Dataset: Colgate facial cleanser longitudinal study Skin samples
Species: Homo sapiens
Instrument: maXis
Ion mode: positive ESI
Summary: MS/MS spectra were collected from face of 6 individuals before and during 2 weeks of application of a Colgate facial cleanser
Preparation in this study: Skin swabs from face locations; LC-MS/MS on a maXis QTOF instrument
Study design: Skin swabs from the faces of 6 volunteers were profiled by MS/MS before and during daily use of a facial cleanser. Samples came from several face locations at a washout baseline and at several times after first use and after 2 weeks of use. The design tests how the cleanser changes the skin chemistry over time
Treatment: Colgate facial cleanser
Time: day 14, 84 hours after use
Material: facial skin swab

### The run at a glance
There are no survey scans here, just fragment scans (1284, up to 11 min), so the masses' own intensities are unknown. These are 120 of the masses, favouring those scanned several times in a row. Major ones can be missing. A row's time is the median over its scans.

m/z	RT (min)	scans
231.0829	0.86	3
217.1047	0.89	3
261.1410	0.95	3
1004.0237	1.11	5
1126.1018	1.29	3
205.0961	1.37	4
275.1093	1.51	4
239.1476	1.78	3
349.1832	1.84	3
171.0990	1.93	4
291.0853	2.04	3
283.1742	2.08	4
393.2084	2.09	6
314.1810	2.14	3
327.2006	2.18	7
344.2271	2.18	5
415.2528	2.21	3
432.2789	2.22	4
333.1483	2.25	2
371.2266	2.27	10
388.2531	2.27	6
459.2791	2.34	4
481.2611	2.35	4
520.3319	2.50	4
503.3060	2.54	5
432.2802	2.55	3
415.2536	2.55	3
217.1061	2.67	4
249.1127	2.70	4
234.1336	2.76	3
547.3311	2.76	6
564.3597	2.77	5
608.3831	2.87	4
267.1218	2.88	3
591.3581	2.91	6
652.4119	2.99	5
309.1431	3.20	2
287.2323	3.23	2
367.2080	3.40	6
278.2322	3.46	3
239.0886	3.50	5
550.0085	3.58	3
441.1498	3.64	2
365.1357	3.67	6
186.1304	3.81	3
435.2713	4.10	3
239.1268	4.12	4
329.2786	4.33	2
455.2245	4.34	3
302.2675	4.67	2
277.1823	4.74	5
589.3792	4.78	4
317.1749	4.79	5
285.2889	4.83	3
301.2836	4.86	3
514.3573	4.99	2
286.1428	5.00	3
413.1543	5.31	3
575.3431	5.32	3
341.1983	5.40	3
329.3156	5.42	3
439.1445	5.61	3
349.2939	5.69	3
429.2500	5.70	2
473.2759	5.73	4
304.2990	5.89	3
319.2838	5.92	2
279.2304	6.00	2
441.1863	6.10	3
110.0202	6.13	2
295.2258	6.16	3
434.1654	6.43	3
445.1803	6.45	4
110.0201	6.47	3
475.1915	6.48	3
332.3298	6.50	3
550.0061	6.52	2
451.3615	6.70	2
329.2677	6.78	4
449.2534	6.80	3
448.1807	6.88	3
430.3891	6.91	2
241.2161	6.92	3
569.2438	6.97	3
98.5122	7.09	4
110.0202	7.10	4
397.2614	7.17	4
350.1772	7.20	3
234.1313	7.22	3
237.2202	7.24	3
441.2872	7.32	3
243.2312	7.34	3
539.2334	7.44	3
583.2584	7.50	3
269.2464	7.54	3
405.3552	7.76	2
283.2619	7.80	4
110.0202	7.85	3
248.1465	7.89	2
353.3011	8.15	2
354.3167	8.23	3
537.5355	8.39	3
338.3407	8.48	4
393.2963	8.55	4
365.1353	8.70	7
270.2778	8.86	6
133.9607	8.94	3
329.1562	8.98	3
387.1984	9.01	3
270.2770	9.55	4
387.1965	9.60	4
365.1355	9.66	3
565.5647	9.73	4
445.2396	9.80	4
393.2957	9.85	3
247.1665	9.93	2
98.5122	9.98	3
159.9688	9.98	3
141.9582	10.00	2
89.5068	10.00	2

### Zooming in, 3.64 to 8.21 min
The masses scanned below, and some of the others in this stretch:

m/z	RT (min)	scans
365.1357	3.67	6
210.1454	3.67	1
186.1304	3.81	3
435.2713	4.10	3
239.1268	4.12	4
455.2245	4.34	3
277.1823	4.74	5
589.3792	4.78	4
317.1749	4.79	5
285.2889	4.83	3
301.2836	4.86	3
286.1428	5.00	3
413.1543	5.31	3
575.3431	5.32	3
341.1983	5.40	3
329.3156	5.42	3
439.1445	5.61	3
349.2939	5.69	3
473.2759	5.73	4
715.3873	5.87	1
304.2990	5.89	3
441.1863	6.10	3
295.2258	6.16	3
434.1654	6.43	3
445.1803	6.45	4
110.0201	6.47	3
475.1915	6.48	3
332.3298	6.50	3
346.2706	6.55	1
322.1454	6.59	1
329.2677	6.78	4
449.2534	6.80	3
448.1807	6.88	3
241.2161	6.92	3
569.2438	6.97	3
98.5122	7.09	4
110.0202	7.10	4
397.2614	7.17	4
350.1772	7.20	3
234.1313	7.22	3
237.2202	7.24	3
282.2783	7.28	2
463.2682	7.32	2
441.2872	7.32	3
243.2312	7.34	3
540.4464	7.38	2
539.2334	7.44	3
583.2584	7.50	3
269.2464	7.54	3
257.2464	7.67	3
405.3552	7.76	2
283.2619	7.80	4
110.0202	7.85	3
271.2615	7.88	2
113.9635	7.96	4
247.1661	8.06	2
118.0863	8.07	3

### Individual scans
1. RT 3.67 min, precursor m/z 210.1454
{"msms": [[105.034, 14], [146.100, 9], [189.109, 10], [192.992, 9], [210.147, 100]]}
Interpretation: The ion is C10H21NNaO2+. This ion alone may not settle the call.

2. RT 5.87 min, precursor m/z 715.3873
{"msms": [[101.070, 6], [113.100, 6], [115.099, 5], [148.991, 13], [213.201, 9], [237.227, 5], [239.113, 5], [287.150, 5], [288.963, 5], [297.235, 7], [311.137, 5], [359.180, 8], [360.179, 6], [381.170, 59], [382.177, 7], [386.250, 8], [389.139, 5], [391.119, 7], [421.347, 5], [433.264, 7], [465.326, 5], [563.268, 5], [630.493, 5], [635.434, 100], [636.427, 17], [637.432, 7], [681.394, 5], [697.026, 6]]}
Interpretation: Mass differences fit SO3 to 635.434. By mass alone: 101.070 C4H9N2O+. Formula: undetermined. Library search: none.

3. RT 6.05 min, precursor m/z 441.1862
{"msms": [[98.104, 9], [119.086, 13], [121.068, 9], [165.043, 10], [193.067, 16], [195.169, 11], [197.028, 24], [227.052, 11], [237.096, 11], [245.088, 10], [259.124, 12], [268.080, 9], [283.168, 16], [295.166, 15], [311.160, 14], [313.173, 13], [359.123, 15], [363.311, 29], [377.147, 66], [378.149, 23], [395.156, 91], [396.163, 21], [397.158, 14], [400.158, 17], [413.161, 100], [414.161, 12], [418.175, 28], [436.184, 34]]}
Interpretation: Mass differences fit CH3NO to 396.163. By mass alone: 119.086 C9H11+. Formula: undetermined. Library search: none.

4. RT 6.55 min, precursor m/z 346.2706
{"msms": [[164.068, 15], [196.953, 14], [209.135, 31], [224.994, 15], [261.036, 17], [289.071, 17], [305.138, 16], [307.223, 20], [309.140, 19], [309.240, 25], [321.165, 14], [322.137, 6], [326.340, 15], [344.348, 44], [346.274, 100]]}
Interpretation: Best ion formula, uncertain: C20H37NNaO2+. This ion alone may not settle the call. Much of the strong signal is not assigned to this ion.

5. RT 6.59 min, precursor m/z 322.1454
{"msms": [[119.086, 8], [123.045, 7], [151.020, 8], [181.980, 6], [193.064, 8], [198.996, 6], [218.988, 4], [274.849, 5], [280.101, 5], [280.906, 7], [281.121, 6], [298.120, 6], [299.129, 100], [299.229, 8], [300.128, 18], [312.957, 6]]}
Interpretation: By mass alone: 123.045 C7H7O2+, 119.086 C9H11+. Formula: undetermined. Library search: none.

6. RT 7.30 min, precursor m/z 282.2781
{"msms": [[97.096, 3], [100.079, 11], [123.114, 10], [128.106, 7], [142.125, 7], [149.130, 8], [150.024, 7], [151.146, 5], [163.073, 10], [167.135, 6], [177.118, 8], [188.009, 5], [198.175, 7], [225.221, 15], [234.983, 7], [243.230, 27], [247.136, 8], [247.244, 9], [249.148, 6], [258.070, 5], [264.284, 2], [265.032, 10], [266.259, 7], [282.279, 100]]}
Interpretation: The ion is C18H36NO+. A better scan would help confirm this.

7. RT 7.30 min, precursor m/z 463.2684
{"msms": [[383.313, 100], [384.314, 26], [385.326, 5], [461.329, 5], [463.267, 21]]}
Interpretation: Tentatively 2-[2-(2-pentadecoxyethoxy)ethoxy]ethyl hydrogen sulfate, CCCCCCCCCCCCCCCOCCOCCOCCOS(=O)(=O)O or a related isomer (C21H44O7S, [M+Na]+). Confidence 0.69. Class: Organic sulfuric acids and derivatives.
Fragment ions: 383.313: C21H44NaO4+; 463.267: C21H44NaO7S+ precursor

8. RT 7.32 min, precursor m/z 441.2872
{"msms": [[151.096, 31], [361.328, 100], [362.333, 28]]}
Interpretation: Comes out with scan 7, and the two masses fit one molecule, C21H44O7S, as [M+Na]+ there and [M+H]+ here. That would make the ion C21H45O7S+.
Possible structures for C21H44O7S [M+H]+ (probability): 2-[2-(2-pentadecoxyethoxy)ethoxy]ethyl hydrogen sulfate, CCCCCCCCCCCCCCCOCCOCCOCCOS(=O)(=O)O (0.27); CCCCCCC(CCCC)COCCOCCOCCOCCCS(=O)(=O)O (0.09); something else (0.64)
Fragment ions: 151.096: C6H15O4+; 361.328: C21H45O4+

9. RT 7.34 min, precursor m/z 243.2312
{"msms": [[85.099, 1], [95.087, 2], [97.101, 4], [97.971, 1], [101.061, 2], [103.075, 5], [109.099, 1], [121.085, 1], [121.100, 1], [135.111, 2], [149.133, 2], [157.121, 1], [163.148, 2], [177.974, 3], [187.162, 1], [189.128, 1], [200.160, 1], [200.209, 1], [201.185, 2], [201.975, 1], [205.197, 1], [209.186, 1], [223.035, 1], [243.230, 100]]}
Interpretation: C15H31O2+; most likely C15H30O2 as [M+H]+. No structure assigned.

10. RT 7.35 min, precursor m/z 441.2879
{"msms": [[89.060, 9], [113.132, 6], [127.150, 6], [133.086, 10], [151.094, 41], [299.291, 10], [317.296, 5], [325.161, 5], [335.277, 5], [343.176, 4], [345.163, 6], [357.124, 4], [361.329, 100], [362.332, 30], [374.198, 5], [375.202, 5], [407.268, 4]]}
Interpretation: Appears at about the same time as scan 7, and the two masses fit one molecule, C21H44O7S, as [M+Na]+ there and [M+H]+ here. The ion is then C21H45O7S+.
Possible structures for C21H44O7S [M+H]+ (probability): 2-[2-(2-pentadecoxyethoxy)ethoxy]ethyl hydrogen sulfate, CCCCCCCCCCCCCCCOCCOCCOCCOS(=O)(=O)O (0.24); something else (0.76)
Fragment ions: 89.060: C4H9O2+; 113.132: C8H17+; 133.086: C6H13O3+; 335.277: C18H39O5+; 343.176: C14H31O7S+; 361.329: C21H45O4+

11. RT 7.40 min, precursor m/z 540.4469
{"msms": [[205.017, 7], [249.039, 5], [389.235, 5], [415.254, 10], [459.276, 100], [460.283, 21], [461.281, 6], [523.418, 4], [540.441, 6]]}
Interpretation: Best ion formula, uncertain: C28H62NO8+. A better scan would help confirm this. Much of the strong signal is not assigned to this ion.

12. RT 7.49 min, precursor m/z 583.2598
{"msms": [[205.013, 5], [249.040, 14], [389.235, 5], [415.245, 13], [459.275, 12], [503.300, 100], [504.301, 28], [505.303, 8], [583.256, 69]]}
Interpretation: Ranked ion formulas (unconfirmed): C27H45NaO10P+ 0.21. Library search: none.

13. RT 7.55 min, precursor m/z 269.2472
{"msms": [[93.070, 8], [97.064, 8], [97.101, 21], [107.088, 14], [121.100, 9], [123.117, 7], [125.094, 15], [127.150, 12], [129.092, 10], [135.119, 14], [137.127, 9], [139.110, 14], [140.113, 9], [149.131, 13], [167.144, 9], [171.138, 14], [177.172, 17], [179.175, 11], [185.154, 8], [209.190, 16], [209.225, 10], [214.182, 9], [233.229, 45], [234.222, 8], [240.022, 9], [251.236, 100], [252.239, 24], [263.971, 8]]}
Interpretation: The ion is C17H33O2+.

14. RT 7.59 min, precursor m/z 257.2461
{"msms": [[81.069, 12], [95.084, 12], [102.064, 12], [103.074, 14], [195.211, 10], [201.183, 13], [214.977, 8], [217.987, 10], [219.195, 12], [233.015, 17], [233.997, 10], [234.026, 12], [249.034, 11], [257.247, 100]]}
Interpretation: Best ion formula, uncertain: C16H33O2+.

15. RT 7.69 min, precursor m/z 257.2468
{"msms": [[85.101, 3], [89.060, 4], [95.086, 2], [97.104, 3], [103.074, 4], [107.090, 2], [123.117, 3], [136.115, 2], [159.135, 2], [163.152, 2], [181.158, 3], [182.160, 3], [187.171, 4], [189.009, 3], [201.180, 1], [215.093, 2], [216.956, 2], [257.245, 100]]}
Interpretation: C16H33O2+; most likely C16H32O2 as [M+H]+. No structure assigned.

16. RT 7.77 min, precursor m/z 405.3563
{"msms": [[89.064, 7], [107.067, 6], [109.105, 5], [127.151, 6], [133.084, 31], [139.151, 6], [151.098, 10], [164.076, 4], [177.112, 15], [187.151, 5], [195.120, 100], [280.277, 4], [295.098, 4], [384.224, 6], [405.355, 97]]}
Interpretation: The ion is C23H49O5+. A better scan would help confirm this.

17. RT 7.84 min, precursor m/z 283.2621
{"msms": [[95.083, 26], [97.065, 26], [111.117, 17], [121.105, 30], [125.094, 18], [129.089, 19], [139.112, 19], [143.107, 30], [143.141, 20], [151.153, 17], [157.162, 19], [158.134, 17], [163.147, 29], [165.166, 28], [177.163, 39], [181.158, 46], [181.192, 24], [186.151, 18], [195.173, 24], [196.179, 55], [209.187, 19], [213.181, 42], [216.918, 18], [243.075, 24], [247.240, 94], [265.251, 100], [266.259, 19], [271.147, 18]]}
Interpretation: The ion is C18H35O2+. Much of the strong signal is not assigned to this ion.

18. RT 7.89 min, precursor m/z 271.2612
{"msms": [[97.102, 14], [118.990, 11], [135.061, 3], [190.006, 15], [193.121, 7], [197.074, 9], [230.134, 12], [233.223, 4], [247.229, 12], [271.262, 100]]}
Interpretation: The ion is C17H35O2+. A better scan would help confirm this.

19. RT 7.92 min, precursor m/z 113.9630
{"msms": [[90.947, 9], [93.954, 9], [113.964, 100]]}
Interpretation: Likely inorganic or metal-containing ion. Confidence 0.80.

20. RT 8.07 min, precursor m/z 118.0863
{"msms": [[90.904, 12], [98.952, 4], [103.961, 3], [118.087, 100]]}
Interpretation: The ion is C5H12NO2+.

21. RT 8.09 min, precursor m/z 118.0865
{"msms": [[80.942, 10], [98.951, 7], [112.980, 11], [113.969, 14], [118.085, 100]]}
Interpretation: Best ion formula, uncertain: C5H12NO2+.

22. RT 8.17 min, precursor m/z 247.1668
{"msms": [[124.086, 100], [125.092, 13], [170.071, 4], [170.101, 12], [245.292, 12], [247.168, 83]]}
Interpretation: The ion is C12H19N6+. A better scan would help confirm this. Confidence 0.96.
Fragment ions: 124.086: C6H10N3+; 247.168: C12H19N6+ precursor

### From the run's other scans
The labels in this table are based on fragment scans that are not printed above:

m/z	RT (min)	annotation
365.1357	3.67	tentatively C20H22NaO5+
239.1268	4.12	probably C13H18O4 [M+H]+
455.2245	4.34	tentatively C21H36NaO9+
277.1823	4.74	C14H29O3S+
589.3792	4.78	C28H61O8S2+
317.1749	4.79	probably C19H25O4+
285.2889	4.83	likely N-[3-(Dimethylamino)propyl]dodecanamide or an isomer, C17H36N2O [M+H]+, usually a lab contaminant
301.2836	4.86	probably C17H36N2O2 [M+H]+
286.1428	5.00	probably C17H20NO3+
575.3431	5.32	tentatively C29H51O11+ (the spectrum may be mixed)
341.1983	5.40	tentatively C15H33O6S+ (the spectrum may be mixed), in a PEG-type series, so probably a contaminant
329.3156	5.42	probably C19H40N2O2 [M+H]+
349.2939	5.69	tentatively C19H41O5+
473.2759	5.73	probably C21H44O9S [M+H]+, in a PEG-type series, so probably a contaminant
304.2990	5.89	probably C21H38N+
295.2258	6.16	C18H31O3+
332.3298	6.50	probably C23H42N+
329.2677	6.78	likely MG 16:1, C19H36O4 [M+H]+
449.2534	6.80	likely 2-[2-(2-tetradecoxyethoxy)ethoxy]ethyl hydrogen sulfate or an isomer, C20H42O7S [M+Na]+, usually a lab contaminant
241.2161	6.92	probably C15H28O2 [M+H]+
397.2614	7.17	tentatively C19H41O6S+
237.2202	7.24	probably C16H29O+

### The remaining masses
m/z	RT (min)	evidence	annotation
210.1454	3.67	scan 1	probably C10H21NNaO2+
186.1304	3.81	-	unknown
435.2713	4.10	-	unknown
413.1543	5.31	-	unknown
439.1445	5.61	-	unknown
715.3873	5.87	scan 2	unknown
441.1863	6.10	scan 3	unknown
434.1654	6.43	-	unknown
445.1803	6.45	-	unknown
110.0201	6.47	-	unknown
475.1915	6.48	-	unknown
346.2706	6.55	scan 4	tentatively C20H37NNaO2+ (the spectrum may be mixed)
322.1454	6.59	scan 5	unknown
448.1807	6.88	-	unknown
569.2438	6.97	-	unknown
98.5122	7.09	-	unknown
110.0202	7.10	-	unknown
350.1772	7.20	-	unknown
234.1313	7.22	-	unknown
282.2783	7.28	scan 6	probably C18H36NO+
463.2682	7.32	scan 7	tentatively 2-[2-(2-pentadecoxyethoxy)ethoxy]ethyl hydrogen sulfate or an isomer, C21H44O7S [M+Na]+, usually a lab contaminant
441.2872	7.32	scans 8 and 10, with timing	probably [M+H]+ of the molecule that gives 463.2682 (C21H44O7S), usually a lab contaminant
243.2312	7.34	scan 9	probably C15H30O2 [M+H]+
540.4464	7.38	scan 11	tentatively C28H62NO8+ (the spectrum may be mixed)
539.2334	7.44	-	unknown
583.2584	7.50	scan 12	unknown
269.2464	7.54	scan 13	probably C17H33O2+
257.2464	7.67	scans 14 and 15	probably C16H32O2 [M+H]+
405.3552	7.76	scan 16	probably C23H49O5+, in a PEG-type series, so probably a contaminant
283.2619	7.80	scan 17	probably C18H35O2+ (the spectrum may be mixed)
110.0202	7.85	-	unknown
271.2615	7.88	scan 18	probably C17H35O2+
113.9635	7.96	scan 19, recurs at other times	probably an inorganic or metal-containing ion (perhaps background, or a peak's tail)
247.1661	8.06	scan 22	probably C12H19N6+
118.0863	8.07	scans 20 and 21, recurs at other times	probably C5H12NO2+ (perhaps background, or a peak's tail)

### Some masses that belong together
- At 7.32 min, 2 masses probably come from one molecule, tentatively 2-[2-(2-pentadecoxyethoxy)ethoxy]ethyl hydrogen sulfate or an isomer (C21H44O7S), usually a lab contaminant: 463.2682 [M+Na]+ and 441.2872 [M+H]+.